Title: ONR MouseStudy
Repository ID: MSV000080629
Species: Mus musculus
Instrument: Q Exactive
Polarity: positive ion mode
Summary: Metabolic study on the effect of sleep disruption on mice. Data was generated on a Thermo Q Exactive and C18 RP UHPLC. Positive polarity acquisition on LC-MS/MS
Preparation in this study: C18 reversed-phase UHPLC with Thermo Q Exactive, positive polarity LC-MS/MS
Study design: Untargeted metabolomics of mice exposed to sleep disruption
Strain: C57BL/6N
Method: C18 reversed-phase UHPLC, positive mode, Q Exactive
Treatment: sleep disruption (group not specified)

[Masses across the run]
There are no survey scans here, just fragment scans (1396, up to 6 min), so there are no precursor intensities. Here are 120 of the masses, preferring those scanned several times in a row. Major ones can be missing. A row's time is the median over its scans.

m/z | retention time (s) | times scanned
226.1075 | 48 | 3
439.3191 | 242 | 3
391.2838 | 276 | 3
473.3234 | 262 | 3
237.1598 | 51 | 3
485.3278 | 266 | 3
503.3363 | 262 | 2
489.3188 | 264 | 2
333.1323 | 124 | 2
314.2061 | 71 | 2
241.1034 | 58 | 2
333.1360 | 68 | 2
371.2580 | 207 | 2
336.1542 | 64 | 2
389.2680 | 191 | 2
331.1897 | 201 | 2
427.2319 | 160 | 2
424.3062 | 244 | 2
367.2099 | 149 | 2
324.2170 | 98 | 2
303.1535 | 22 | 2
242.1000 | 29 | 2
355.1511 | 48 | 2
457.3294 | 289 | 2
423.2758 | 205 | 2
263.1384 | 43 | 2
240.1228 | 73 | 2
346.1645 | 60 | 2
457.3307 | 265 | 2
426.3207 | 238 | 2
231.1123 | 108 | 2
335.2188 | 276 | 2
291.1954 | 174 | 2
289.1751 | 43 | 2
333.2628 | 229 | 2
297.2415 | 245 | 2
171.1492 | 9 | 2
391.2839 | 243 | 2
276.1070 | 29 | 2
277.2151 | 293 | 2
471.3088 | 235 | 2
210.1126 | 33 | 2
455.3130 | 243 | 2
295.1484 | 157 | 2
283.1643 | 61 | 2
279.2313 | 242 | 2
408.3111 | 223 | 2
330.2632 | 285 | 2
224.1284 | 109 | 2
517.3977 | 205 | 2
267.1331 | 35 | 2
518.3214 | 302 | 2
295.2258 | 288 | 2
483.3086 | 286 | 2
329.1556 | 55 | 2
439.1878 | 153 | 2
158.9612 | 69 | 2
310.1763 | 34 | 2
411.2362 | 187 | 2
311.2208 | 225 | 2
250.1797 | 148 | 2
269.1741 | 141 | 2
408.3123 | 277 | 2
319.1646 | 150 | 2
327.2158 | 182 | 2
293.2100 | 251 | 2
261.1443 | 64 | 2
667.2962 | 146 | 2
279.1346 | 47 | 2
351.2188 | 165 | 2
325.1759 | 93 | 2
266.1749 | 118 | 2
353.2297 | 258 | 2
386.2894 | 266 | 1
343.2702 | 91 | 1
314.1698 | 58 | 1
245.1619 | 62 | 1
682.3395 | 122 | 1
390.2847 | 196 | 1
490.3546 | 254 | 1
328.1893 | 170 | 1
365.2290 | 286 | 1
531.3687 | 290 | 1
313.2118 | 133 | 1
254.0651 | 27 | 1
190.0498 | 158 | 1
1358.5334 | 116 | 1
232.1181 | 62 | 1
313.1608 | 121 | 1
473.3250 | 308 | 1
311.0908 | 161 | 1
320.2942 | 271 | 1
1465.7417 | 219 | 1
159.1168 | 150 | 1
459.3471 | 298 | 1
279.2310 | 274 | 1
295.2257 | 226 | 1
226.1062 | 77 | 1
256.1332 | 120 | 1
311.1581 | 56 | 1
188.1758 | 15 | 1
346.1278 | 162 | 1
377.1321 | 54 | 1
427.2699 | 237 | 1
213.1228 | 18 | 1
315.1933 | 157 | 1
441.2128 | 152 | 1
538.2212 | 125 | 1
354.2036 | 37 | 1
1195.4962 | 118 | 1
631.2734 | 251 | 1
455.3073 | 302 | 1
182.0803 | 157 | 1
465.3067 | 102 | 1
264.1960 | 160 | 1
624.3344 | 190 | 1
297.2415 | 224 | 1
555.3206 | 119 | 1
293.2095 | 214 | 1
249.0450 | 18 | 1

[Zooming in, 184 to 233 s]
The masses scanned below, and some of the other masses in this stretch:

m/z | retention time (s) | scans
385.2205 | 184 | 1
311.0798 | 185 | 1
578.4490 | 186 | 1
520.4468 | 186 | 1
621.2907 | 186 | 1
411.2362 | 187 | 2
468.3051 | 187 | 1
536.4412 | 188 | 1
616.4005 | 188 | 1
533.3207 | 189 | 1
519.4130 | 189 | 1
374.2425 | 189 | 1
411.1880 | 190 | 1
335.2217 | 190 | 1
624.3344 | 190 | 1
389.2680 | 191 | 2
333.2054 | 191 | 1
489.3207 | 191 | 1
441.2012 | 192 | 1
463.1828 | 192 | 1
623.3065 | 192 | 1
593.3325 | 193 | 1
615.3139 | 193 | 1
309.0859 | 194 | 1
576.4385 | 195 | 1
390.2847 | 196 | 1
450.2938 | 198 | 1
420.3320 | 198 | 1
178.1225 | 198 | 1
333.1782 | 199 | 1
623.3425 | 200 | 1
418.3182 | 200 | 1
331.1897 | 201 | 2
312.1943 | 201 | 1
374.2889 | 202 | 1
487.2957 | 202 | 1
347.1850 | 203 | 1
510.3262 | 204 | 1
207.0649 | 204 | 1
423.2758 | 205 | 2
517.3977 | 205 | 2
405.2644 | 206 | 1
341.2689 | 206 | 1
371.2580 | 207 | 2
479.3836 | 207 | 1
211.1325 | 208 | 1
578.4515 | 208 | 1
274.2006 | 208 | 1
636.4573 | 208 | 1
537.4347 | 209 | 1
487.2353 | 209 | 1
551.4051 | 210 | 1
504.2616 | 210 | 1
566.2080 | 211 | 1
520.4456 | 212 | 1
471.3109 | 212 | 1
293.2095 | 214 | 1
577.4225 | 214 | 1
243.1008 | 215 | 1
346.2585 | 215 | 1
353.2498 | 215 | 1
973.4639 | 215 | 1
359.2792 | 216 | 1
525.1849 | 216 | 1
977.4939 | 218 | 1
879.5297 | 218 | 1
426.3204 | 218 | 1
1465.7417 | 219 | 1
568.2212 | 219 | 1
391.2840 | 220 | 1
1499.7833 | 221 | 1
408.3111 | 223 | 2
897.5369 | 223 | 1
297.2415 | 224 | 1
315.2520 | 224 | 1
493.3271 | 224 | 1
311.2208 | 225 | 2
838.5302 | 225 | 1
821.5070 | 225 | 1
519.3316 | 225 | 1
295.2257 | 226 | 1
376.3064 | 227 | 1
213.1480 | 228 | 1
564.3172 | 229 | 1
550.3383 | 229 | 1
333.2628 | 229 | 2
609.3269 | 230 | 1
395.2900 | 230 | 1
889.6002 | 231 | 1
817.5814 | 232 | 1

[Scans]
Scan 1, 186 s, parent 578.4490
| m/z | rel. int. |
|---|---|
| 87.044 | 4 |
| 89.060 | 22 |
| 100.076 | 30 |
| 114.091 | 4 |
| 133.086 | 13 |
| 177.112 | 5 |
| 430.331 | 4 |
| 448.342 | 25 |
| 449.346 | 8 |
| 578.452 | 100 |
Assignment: Tentatively CC(=O)NCCCCNCCCNC(=O)CCC(C)C1CCC2C3C(O)C(O)C4CC(O)CCC4(C)C3CCC12C or a related isomer (C33H59N3O5, [M+H]+). Confidence 0.51.
Peaks: 578.452 C33H60N3O5+ precursor; 448.342 C27H46NO4+ (loss of C6H14N2O); 430.331 C27H44NO3+ (loss of C6H16N2O2); 114.091 C6H12NO+; 100.076 C5H10NO+; 87.044 C4H7O2+
Ranked candidates for C33H59N3O5 [M+H]+: CC(=O)NCCCCNCCCNC(=O)CCC(C)C1CCC2C3C(O)C(O)C4CC(O)CCC4(C)C3CCC12C, p=0.40; N-acetyl-spermidine-CA, CC(=O)NCCCCNCCCNC(=O)CCC(C)C1CCC2C3C(O)CC4CC(O)CCC4(C)C3CC(O)C12C, p=0.05; none of these, p=0.55

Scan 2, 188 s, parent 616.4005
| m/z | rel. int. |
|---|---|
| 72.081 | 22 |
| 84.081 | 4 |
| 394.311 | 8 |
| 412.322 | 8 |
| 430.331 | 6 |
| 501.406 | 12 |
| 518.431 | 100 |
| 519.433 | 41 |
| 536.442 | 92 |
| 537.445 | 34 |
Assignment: Comes out with scan 1, and the two masses fit one molecule, C33H59N3O5, as [M+H]+ there and [M+K]+ here. Going by this scan only: C31H58N3O7S+; most likely C31H57N3O7S as [M+H]+. No structure assigned. Confidence 0.87.
Peaks: 536.442 C31H58N3O4+ (loss of SO3); 518.431 C31H56N3O3+ (loss of H2O4S); 501.406 C28H57N2O3S+ (loss of C3HNO4); 430.331 C27H44NO3+; 412.322 C24H46NO2S+; 84.081 C5H10N+; 72.081 C4H10N+
Ranked candidates for C31H57N3O7S [M+H]+: CC(CCC(=O)NCCCCNCCCN)C1CCC2C3C(O)CC4CC(OS(=O)(=O)O)CCC4(C)C3CC(O)C12C (in silico), p=0.07; CC(CCC(=O)NCCCNCCCCN)C1CCC2C3C(O)CC4CC(OS(=O)(=O)O)CCC4(C)C3CC(O)C12C (in silico), p=0.07; none of these, p=0.86

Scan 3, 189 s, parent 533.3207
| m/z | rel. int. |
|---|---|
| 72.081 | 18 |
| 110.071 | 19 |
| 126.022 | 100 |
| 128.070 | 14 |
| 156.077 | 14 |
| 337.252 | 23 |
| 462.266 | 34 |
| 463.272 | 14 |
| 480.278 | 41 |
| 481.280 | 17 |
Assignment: Tentatively taurohyocholic acid, CC(CCC(=O)NCCS(=O)(=O)O)C1CCC2C3C(O)C(O)C4CC(O)CCC4(C)C3CCC12C or a related isomer (C26H45NO7S, [M+NH4]+). Confidence 0.65.
Peaks: 480.278 C26H42NO5S+ (loss of 2 H2O + NH3); 462.266 C26H40NO4S+; 128.070 C6H10NO2+; 126.022 C2H8NO3S+; 72.081 C4H10N+
Ranked candidates for C26H45NO7S [M+NH4]+: taurohyocholic acid, CC(CCC(=O)NCCS(=O)(=O)O)C1CCC2C3C(O)C(O)C4CC(O)CCC4(C)C3CCC12C, p=0.18; CC(CCC(=O)NCCS(=O)(=O)O)C1CCC2C3(O)CCC4CC(O)CCC4(C)C3CC(O)C12C, p=0.09; none of these, p=0.73

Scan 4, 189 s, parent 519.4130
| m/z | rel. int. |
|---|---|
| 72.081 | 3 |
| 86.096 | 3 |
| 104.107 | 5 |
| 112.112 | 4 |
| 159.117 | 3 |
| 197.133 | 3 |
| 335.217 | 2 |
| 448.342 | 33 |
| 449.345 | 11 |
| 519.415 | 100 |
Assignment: Best ion formula, uncertain: C31H55N2O4+. This ion alone may not settle the call. Confidence 0.59.
Peaks: 519.415 C31H55N2O4+ precursor; 448.342 C27H46NO4+ (loss of C4H9N); 197.133 C15H17+; 159.117 C12H15+; 112.112 C7H14N+; 104.107 C5H14NO+; 86.096 C5H12N+; 72.081 C4H10N+

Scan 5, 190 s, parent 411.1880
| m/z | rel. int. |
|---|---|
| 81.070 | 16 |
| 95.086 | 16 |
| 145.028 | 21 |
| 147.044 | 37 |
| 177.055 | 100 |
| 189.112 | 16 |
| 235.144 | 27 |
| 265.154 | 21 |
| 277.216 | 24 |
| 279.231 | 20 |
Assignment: [M+H]+ of C23H26N2O5; best candidate, uncertain: COc1cc(C=CC(=O)NCCCCNC(=O)C=Cc2ccc(O)cc2)ccc1O. Confidence 0.68.
Peaks: 265.154 C14H21N2O3+ (loss of C9H6O2); 235.144 C13H19N2O2+ (loss of C10H8O3); 189.112 C9H17O4+; 177.055 C10H9O3+; 147.044 C9H7O2+; 145.028 C9H5O2+; 95.086 C7H11+; 81.070 C6H9+
Ranked candidates for C23H26N2O5 [M+H]+: COc1cc(C=CC(=O)NCCCCNC(=O)C=Cc2ccc(O)cc2)ccc1O, p=0.68; Coumaroyl feruloylputrescine, COc1cc(C=CC(=O)N(CCCCN)C(=O)C=Cc2ccc(O)cc2)ccc1O, p=0.04; none of these, p=0.28

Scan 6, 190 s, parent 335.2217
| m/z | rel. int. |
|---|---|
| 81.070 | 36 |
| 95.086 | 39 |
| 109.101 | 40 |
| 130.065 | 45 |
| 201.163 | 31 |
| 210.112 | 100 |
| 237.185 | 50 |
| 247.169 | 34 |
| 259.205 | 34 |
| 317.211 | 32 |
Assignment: Ion formula C20H31O4+; adduct and structure open. Confidence 1.00.
Peaks: 317.211 C20H29O3+ (loss of H2O); 259.205 C18H27O+ (loss of C2H4O3); 247.169 C16H23O2+ (loss of C4H8O2); 237.185 C15H25O2+ (loss of C5H6O2); 201.163 C15H21+ (loss of C5H10O4); 109.101 C8H13+; 95.086 C7H11+; 81.070 C6H9+

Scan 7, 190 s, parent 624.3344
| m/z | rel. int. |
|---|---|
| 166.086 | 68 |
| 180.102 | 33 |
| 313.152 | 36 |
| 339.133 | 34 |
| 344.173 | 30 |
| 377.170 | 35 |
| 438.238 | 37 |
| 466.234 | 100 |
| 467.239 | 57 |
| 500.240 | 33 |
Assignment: No formula scored well. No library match.

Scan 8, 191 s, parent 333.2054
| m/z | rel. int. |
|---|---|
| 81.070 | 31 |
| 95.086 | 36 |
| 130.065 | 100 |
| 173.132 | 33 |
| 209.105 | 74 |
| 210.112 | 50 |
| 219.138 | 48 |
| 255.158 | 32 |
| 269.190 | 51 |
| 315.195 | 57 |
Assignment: C20H29O4+; most likely C20H28O4 as [M+H]+. No structure assigned. Confidence 0.84.
Peaks: 315.195 C20H27O3+ (loss of H2O); 269.190 C19H25O+ (loss of CH2O2 + H2O); 255.158 C14H23O4+ (loss of C6H6); 219.138 C14H19O2+ (loss of C6H10O2); 173.132 C13H17+ (loss of C7H12O4); 95.086 C7H11+; 81.070 C6H9+

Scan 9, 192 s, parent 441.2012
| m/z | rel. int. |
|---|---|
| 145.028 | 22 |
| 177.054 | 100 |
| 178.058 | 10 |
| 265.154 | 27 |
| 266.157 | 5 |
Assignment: Level 2: Diferuloyl putrescine | C24H28N2O6 | [M+H]+ | N(CCCCNC(=O)C=Cc1ccc(O)c(OC)c1)C(=O)C=Cc1ccc(O)c(OC)c1.
Peaks: 265.154 C14H21N2O3+ (loss of C10H8O3); 177.054 C10H9O3+ feruloyl acylium; 145.028 C9H5O2+

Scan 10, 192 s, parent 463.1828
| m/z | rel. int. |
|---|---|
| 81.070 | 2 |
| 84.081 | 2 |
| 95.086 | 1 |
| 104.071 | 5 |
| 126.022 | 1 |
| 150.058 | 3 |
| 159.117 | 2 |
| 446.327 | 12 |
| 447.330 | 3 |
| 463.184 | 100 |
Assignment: Appears at about the same time as scan 9, and together they fit one molecule, C24H28N2O6, as [M+H]+ there and [M+Na]+ here. The ion is then C24H28N2NaO6+.

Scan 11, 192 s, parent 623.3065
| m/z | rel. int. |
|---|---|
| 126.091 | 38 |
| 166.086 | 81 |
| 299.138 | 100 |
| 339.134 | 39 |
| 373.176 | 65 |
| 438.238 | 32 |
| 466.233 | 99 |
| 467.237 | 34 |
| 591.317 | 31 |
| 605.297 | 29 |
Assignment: C33H43N4O8+; most likely C33H42N4O8 as [M+H]+. No structure assigned. Confidence 0.86. Likely class: Tetrapyrroles and derivatives. A better scan would help confirm this.
Peaks: 605.297 C33H41N4O7+ (loss of H2O); 466.233 C26H32N3O5+ (loss of C7H11NO3); 438.238 C25H32N3O4+ (loss of C8H11NO4); 373.176 C20H25N2O5+; 339.134 C19H19N2O4+; 299.138 C17H19N2O3+; 166.086 C9H12NO2+; 126.091 C7H12NO+

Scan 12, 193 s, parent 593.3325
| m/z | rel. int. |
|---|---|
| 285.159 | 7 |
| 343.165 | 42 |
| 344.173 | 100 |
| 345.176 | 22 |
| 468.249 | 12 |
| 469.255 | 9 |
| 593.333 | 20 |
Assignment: C33H45N4O6+; most likely C33H44N4O6 as [M+H]+. No structure assigned. Confidence 0.74.
Peaks: 593.333 C33H45N4O6+ precursor; 469.255 C28H37O6+ (loss of C5H8N4); 468.249 C26H34N3O5+ (loss of C7H11NO); 344.173 C19H24N2O4+•; 343.165 C19H23N2O4+; 285.159 C17H21N2O2+
Ranked candidates for C33H44N4O6 [M+H]+: CCC1=C(C)C(Cc2[nH]c(C=C3N=C(CC4NC(=O)C(C)C4CC)C(C)=C3CCC(=O)O)c(CCC(=O)O)c2C)NC1=O (in silico), p=0.16; none of these, p=0.84

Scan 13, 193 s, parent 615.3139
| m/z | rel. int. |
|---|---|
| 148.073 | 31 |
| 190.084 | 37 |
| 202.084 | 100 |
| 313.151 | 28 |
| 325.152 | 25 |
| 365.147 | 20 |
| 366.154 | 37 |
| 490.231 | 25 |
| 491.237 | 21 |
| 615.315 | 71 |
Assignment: Comes out with scan 12, and the two masses fit one molecule, C33H44N4O6, as [M+H]+ there and [M+Na]+ here. [M+Na]+ of C33H44N4O6; best candidate, uncertain: Urobilinogen, CCC1=C(C)C(Cc2[nH]c(Cc3[nH]c(CC4NC(=O)C(C)=C4CC)c(C)c3CCC(=O)O)c(CCC(=O)O)c2C)NC1=O. Confidence 0.64.
Peaks: 615.315 C33H44N4NaO6+ precursor; 491.237 C28H36NaO6+ (loss of C5H8N4); 190.084 C9H13NNaO2+; 148.073 C7H11NNaO+
Ranked candidates for C33H44N4O6 [M+Na]+: Urobilinogen, CCC1=C(C)C(Cc2[nH]c(Cc3[nH]c(CC4NC(=O)C(C)=C4CC)c(C)c3CCC(=O)O)c(CCC(=O)O)c2C)NC1=O, p=0.64; CCC1=C(C)C(Cc2[nH]c(Cc3[nH]c(CC4NC(=O)C(CC)=C4C)c(C)c3CCC(=O)O)c(CCC(=O)O)c2C)NC1=O, p=0.04; none of these, p=0.32

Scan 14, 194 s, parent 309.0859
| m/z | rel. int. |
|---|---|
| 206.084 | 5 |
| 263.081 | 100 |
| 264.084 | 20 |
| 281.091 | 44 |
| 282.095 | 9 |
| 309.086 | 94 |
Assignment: [M+H]+ of C17H12N2O4, probably Flazin, O=C(O)c1cc2c([nH]c3ccccc32)c(-c2ccc(CO)o2)n1. Confidence 0.75.
Peaks: 309.086 C17H13N2O4+ precursor; 281.091 C16H13N2O3+ (loss of CO); 263.081 C16H11N2O2+ (loss of CH2O2)
Ranked candidates for C17H12N2O4 [M+H]+: Flazin, O=C(O)c1cc2c([nH]c3ccccc32)c(-c2ccc(CO)o2)n1, p=0.75; none of these, p=0.25

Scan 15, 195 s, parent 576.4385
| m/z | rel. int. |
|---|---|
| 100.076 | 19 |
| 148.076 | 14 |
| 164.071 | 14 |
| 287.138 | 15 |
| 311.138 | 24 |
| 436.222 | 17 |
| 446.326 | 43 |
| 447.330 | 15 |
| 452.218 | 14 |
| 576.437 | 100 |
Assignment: C33H58N3O5+; most likely C33H57N3O5 as [M+H]+. No structure assigned. Confidence 0.76.
Peaks: 576.437 C33H58N3O5+ precursor; 446.326 C27H44NO4+ (loss of C6H14N2O); 311.138 C18H19N2O3+; 287.138 C16H19N2O3+; 164.071 C9H10NO2+; 148.076 C9H10NO+; 100.076 C5H10NO+
Ranked candidates for C33H57N3O5 [M+H]+: CC(=O)NCCCCNCCCNC(=O)CCC(C)C1CCC2C3C(O)CC4CC(O)CCC4(C)C3CC(=O)C12C (in silico), p=0.12; CC(=O)NCCCNCCCCNC(=O)CCC(C)C1CCC2C3C(O)CC4CC(O)CCC4(C)C3CC(=O)C12C (in silico), p=0.03; none of these, p=0.85

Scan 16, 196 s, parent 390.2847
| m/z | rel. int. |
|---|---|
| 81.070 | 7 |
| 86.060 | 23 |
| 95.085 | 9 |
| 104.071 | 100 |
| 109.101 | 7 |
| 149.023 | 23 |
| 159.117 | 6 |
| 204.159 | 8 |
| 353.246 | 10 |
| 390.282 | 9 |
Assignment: Best ion formula, uncertain: C20H40NO6+. This spectrum alone may not be enough to confirm it. Confidence 0.68.
Peaks: 390.282 C20H40NO6+ precursor; 204.159 C10H22NO3+ (loss of C10H18O3); 159.117 C12H15+; 149.023 C8H5O3+; 109.101 C8H13+; 95.085 C7H11+; 81.070 C6H9+

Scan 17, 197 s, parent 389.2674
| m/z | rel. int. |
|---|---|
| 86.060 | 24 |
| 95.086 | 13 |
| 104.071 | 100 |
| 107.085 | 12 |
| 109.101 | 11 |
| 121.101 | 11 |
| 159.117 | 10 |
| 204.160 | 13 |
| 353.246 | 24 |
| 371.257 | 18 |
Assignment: Ion formula C24H37O4+; adduct and structure open. Much of the strong signal is not assigned to this ion.

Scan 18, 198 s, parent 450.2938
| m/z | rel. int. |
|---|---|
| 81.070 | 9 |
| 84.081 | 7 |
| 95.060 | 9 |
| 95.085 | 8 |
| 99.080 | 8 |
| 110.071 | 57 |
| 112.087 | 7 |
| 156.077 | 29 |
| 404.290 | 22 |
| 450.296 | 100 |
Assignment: Ion formula C24H40N3O5+; adduct and structure open. A better scan would help confirm this. Confidence 0.91.
Peaks: 450.296 C24H40N3O5+ precursor; 404.290 C23H38N3O3+ (loss of CH2O2); 156.077 C6H10N3O2+; 112.087 C5H10N3+; 110.071 C5H8N3+; 99.080 C6H11O+; 95.085 C7H11+; 95.060 C5H7N2+; 84.081 C5H10N+; 81.070 C6H9+

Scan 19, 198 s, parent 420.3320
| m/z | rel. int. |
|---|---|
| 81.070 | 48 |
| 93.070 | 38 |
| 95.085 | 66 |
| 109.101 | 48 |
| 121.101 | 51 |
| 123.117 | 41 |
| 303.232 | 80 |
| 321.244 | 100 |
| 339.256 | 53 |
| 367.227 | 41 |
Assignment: By mass alone: 123.117 C9H15+, 109.101 C8H13+, 95.085 C7H11+, 93.070 C7H9+, 81.070 C6H9+. Candidate ion formulas, none certain: C22H46NO6+, score 0.18. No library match.

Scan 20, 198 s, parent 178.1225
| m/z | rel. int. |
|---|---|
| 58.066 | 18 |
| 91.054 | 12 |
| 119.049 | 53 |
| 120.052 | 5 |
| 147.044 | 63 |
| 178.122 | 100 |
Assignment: C11H16NO+; most likely C11H16NO as [M]+. No structure assigned. Confidence 0.73.
Peaks: 178.122 C11H16NO+ precursor; 119.049 C8H7O+ (loss of C3H9N); 91.054 C7H7+ (loss of C4H9NO); 58.066 C3H8N+ (loss of C8H8O)
Ranked candidates for C11H16NO [M]+: (2-formylphenyl)methyl-trimethylazanium, C[N+](C)(C)Cc1ccccc1C=O, p=0.31; trimethyl(phenacyl)azanium, C[N+](C)(C)CC(=O)c1ccccc1, p=0.18; (3-formylphenyl)methyl-trimethylazanium, C[N+](C)(C)Cc1cccc(C=O)c1, p=0.11; none of these, p=0.40

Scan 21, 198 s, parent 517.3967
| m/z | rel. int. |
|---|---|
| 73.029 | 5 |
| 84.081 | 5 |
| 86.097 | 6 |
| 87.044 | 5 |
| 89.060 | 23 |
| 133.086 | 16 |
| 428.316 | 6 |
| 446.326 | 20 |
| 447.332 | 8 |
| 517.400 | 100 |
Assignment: By mass alone: 89.060 C4H9O2+, 87.044 C4H7O2+, 86.097 C5H12N+, 84.081 C5H10N+, 73.029 C3H5O2+. No formula scored well. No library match.

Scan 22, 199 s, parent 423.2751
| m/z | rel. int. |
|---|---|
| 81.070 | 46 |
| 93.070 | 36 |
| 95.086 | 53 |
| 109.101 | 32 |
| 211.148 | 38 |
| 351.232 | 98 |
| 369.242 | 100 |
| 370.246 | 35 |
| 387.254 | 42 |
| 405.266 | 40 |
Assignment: Precursor loses H2O to 405.266, 2 H2O to 387.254, 3 H2O to 369.242. By mass alone: 109.101 C8H13+, 95.086 C7H11+, 93.070 C7H9+, 81.070 C6H9+. Candidate ion formulas, none certain: C25H35N4O2+, score 0.49. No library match.

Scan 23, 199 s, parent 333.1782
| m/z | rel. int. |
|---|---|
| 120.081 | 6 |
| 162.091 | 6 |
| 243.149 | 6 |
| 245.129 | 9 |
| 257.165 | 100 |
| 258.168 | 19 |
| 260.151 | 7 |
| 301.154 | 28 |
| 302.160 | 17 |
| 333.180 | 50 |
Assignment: Best ion formula, uncertain: C18H25N2O4+. A better scan would help confirm this. Confidence 0.68.
Peaks: 333.180 C18H25N2O4+ precursor; 302.160 C17H22N2O3+•; 301.154 C17H21N2O3+ (loss of CH4O); 257.165 C16H21N2O+ (loss of C2H4O3); 245.129 C14H17N2O2+ (loss of C4H8O2); 243.149 C15H19N2O+ (loss of C3H6O3); 162.091 C10H12NO+ (loss of C8H13NO3); 120.081 C8H10N+

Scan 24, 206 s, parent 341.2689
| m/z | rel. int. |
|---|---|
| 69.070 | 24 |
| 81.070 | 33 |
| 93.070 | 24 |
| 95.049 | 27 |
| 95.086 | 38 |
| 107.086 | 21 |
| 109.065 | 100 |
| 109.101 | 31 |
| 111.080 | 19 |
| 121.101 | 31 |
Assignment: Ion formula C20H37O4+; adduct and structure open. Confidence 1.00.
Peaks: 111.080 C7H11O+; 109.101 C8H13+; 109.065 C7H9O+; 107.086 C8H11+; 95.086 C7H11+; 95.049 C6H7O+; 93.070 C7H9+; 81.070 C6H9+; 69.070 C5H9+

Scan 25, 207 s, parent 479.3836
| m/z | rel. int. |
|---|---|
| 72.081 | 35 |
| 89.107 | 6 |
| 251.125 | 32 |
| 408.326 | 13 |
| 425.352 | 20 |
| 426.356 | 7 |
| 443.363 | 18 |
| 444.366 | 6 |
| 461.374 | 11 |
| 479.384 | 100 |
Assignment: [M+H]+ of C28H50N2O4: Putrescine-CA, CC(CCC(=O)NCCCCN)C1CCC2C3C(O)CC4CC(O)CCC4(C)C3CC(O)C12C, or an isomer much like it. Confidence 0.92.
Peaks: 479.384 C28H51N2O4+ precursor; 461.374 C28H49N2O3+ (loss of H2O); 443.363 C28H47N2O2+ (loss of 2 H2O); 425.352 C28H45N2O+ (loss of 3 H2O); 408.326 C28H42NO+; 89.107 C4H13N2+; 72.081 C4H10N+
Ranked candidates for C28H50N2O4 [M+H]+: Putrescine-CA, CC(CCC(=O)NCCCCN)C1CCC2C3C(O)CC4CC(O)CCC4(C)C3CC(O)C12C, p=0.16; CC(CCC(=O)NCCCCN)C1CCC2C3C(O)C(O)C4CC(O)CCC4(C)C3CCC12C (in silico), p=0.07; none of these, p=0.77

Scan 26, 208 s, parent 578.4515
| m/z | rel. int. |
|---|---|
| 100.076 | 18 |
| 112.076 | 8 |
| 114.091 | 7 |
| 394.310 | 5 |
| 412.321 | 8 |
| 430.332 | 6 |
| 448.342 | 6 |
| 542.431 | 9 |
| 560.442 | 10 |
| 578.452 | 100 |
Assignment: C33H60N3O5+; most likely C33H59N3O5 as [M+H]+. No structure assigned. Confidence 0.97.
Peaks: 578.452 C33H60N3O5+ precursor; 560.442 C33H58N3O4+ (loss of H2O); 542.431 C33H56N3O3+ (loss of 2 H2O); 448.342 C27H46NO4+ (loss of C6H14N2O); 430.332 C27H44NO3+ (loss of C6H16N2O2); 394.310 C24H42O4+•; 114.091 C6H12NO+; 112.076 C6H10NO+; 100.076 C5H10NO+
Ranked candidates for C33H59N3O5 [M+H]+: CC(=O)NCCCCNCCCNC(=O)CCC(C)C1CCC2C3C(O)C(O)C4CC(O)CCC4(C)C3CCC12C, p=0.12; N-acetyl-spermidine-CA, CC(=O)NCCCCNCCCNC(=O)CCC(C)C1CCC2C3C(O)CC4CC(O)CCC4(C)C3CC(O)C12C, p=0.09; CC(=O)NCCCNCCCCNC(=O)CCC(C)C1CCC2C3C(O)CC4CC(O)CCC4(C)C3CC(O)C12C (in silico), p=0.03; none of these, p=0.76

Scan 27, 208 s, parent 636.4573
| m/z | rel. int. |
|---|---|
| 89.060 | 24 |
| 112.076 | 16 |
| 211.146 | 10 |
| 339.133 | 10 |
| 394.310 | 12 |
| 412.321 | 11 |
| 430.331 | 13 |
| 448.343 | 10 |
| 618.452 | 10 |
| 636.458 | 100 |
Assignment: By mass alone: 89.060 C4H9O2+. Candidate ion formulas, none certain: C35H62N3O7+, score 0.35. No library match.

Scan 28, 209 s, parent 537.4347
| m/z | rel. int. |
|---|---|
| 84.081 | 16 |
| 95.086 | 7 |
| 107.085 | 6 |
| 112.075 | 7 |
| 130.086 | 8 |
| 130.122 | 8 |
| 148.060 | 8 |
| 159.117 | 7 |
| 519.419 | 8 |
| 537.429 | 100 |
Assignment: By mass alone: 159.117 C12H15+, 107.085 C8H11+, 95.086 C7H11+, 84.081 C5H10N+. No formula scored well. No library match.

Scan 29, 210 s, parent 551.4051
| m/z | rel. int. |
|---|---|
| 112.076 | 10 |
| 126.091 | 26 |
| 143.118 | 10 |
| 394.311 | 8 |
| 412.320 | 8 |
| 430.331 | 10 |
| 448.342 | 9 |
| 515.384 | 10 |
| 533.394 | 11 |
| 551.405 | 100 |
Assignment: C31H55N2O6+; most likely C31H54N2O6 as [M+H]+. No structure assigned. Confidence 0.93. Likely class: Steroids and steroid derivatives.
Peaks: 551.405 C31H55N2O6+ precursor; 533.394 C31H53N2O5+ (loss of H2O); 515.384 C31H51N2O4+ (loss of 2 H2O); 448.342 C27H46NO4+ (loss of C4H9NO2); 430.331 C27H44NO3+ (loss of C4H11NO3); 143.118 C7H15N2O+; 126.091 C7H12NO+; 112.076 C6H10NO+
Ranked candidates for C31H54N2O6 [M+H]+: CC(CCC(=O)NCCCNCCCC(=O)O)C1CCC2C3C(O)CC4CC(O)CCC4(C)C3CC(O)C12C (in silico), p=0.15; none of these, p=0.85

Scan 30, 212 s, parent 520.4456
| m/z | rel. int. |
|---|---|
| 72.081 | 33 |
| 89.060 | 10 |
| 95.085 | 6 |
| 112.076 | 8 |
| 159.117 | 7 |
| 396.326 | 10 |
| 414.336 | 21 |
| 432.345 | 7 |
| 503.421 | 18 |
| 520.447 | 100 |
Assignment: C31H58N3O3+; most likely C31H57N3O3 as [M+H]+. No structure assigned. Confidence 0.98.
Peaks: 520.447 C31H58N3O3+ precursor; 503.421 C31H55N2O3+ (loss of NH3); 432.345 C27H46NO3+ (loss of C4H12N2); 159.117 C12H15+; 112.076 C6H10NO+; 95.085 C7H11+; 72.081 C4H10N+
Ranked candidates for C31H57N3O3 [M+H]+: CC(CCC(=O)O)C1CCC2C3C(O)CC4CC(NCCCNCCCCN)CCC4(C)C3CCC12C, p=0.09; CC(CCC(=O)NCCCNCCCCN)C1CCC2C3CC(O)C4CC(O)CCC4(C)C3CCC12C (in silico), p=0.06; none of these, p=0.85

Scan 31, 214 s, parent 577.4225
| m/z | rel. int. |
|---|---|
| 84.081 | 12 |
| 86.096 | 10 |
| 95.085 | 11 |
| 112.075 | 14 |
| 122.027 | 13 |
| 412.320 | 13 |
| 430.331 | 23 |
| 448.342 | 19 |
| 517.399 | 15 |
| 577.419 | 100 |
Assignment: Best ion formula, uncertain: C33H57N2O6+. Confidence 0.55.
Peaks: 577.419 C33H57N2O6+ precursor; 517.399 C31H53N2O4+ (loss of C2H4O2); 448.342 C27H46NO4+ (loss of C6H11NO2); 430.331 C27H44NO3+ (loss of C6H13NO3); 412.320 C27H42NO2+ (loss of C6H15NO4); 112.075 C6H10NO+; 95.085 C7H11+; 86.096 C5H12N+; 84.081 C5H10N+

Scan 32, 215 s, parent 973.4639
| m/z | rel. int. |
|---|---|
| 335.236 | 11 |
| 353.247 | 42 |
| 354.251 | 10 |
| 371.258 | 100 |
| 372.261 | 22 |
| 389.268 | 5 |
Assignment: Ion formula C48H77O16S2+; adduct and structure open. This ion alone may not settle the call. Confidence 0.97.
Peaks: 389.268 C24H37O4+; 371.258 C24H35O3+; 353.247 C24H33O2+; 335.236 C24H31O+

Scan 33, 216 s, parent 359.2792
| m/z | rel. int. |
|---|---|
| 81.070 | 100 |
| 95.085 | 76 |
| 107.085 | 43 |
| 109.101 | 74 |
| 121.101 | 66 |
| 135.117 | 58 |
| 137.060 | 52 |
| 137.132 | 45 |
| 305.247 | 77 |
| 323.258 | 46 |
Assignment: C20H39O5+; most likely C20H38O5 as [M+H]+. No structure assigned. Confidence 0.94.
Peaks: 323.258 C20H35O3+ (loss of 2 H2O); 305.247 C20H33O2+ (loss of 3 H2O); 137.132 C10H17+; 137.060 C8H9O2+; 135.117 C10H15+; 109.101 C8H13+; 107.085 C8H11+; 95.085 C7H11+; 81.070 C6H9+

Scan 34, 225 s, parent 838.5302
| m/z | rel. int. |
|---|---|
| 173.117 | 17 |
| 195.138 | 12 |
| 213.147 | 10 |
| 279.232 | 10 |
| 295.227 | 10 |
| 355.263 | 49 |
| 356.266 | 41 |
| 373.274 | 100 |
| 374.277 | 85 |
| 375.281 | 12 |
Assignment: No formula scored well. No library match.

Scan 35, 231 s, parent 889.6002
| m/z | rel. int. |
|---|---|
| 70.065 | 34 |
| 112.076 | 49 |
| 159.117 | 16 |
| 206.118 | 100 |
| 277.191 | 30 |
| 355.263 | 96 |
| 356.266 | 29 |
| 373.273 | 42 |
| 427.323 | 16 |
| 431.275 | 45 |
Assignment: By mass alone: 159.117 C12H15+, 70.065 C4H8N+. No formula scored well. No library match.

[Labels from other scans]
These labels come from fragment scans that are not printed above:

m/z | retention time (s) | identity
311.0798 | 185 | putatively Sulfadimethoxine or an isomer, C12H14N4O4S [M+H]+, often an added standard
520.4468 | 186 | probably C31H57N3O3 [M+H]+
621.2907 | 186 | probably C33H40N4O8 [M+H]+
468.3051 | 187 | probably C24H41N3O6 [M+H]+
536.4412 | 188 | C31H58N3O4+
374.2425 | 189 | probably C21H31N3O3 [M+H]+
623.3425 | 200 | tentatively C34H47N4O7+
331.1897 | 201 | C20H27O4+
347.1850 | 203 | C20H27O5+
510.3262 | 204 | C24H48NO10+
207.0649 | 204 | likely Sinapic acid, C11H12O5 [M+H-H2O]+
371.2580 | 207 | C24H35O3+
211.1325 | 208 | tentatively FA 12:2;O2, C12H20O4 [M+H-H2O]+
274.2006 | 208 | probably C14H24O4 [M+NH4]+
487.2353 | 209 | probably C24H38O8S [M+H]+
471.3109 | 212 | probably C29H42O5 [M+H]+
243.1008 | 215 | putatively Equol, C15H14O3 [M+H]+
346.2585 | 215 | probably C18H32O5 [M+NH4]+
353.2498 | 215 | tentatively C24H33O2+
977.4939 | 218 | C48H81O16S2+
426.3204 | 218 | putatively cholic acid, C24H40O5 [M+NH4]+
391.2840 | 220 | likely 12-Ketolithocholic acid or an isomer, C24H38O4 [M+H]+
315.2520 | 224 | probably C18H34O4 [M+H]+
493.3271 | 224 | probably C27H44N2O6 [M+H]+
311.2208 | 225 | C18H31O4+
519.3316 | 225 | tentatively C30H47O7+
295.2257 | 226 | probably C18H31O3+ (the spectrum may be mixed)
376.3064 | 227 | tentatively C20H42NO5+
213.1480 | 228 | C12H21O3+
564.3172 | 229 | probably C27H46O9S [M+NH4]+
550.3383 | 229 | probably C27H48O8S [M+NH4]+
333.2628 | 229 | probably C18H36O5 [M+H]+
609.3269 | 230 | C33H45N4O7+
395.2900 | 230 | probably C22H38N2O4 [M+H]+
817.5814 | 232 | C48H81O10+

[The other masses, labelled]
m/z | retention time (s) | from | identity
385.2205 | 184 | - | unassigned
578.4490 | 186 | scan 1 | tentatively CC(=O)NCCCCNCCCNC(=O)CCC(C)C1CCC2C3C(O)C(O)C4CC(O)CCC4(C)C3CCC12C or an isomer, C33H59N3O5 [M+H]+
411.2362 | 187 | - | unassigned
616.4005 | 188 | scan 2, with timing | probably C31H57N3O7S [M+H]+, though it may just be [M+K]+ of the molecule that gives 578.4490 (C33H59N3O5)
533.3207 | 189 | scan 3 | tentatively taurohyocholic acid or an isomer, C26H45NO7S [M+NH4]+
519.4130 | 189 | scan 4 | tentatively C31H55N2O4+
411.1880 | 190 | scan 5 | tentatively COc1cc(C=CC(=O)NCCCCNC(=O)C=Cc2ccc(O)cc2)ccc1O, C23H26N2O5 [M+H]+
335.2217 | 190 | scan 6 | C20H31O4+
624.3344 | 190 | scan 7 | unassigned
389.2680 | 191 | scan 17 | probably C24H37O4+ (the spectrum may be mixed)
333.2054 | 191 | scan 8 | probably C20H28O4 [M+H]+
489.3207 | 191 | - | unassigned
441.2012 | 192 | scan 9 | putatively Diferuloyl putrescine, C24H28N2O6 [M+H]+
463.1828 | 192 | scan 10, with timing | probably [M+Na]+ of the molecule that gives 441.2012 (putatively Diferuloyl putrescine)
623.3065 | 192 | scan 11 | probably C33H42N4O8 [M+H]+
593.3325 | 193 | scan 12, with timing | probably [M+H]+ of the molecule that gives 615.3139 (tentatively Urobilinogen)
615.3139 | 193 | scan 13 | tentatively Urobilinogen, C33H44N4O6 [M+Na]+
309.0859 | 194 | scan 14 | likely Flazin, C17H12N2O4 [M+H]+
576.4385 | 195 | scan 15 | probably C33H57N3O5 [M+H]+
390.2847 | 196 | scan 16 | tentatively C20H40NO6+
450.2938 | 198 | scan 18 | probably C24H40N3O5+
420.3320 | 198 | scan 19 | unassigned
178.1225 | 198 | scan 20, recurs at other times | probably C11H16NO [M]+ (perhaps background, or a peak's tail)
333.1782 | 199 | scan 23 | tentatively C18H25N2O4+
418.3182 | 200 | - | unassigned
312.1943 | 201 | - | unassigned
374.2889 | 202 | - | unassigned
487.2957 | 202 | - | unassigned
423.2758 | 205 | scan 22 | unassigned
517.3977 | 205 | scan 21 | unassigned
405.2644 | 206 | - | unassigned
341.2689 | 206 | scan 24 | C20H37O4+
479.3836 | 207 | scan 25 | Putrescine-CA or an isomer, C28H50N2O4 [M+H]+
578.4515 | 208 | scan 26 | probably C33H59N3O5 [M+H]+
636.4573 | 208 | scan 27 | unassigned
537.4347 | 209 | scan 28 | unassigned
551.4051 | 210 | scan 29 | probably C31H54N2O6 [M+H]+
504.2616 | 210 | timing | probably [M+NH4]+ of the molecule that gives 487.2353 (C24H38O8S)
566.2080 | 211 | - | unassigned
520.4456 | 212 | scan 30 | probably C31H57N3O3 [M+H]+
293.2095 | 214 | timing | probably [M+H-2H2O]+ of the molecule that gives 346.2585 (C18H32O5)
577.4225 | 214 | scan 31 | tentatively C33H57N2O6+
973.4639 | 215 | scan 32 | probably C48H77O16S2+
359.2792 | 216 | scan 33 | probably C20H38O5 [M+H]+
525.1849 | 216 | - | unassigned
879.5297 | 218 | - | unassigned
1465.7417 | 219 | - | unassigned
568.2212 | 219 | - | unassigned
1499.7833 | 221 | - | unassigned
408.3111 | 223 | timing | probably [M+NH4]+ of the molecule that gives 391.2840 (likely 12-Ketolithocholic acid or an isomer)
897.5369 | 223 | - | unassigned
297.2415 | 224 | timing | probably [M+H-H2O]+ of the molecule that gives 315.2520 (C18H34O4)
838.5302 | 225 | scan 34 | unassigned
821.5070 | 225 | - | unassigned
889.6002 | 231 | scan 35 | unassigned

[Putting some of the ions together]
- At 192 s, 2 masses probably come from one molecule, putatively Diferuloyl putrescine (C24H28N2O6): 441.2012 [M+H]+ and 463.1828 [M+Na]+.
- At 193 s, 2 masses probably come from one molecule, tentatively Urobilinogen (C33H44N4O6): 615.3139 [M+Na]+ and 593.3325 [M+H]+.
- At 209 s, 2 masses probably come from one molecule, C24H38O8S: 487.2353 [M+H]+ and 504.2616 [M+NH4]+.
- At 215 s, 2 masses probably come from one molecule, C18H32O5: 346.2585 [M+NH4]+ and 293.2095 [M+H-2H2O]+.
- At 220 s, 2 masses probably come from one molecule, likely 12-Ketolithocholic acid or an isomer (C24H38O4): 391.2840 [M+H]+ and 408.3111 [M+NH4]+.
- At 224 s, 2 masses probably come from one molecule, C18H34O4: 315.2520 [M+H]+ and 297.2415 [M+H-H2O]+.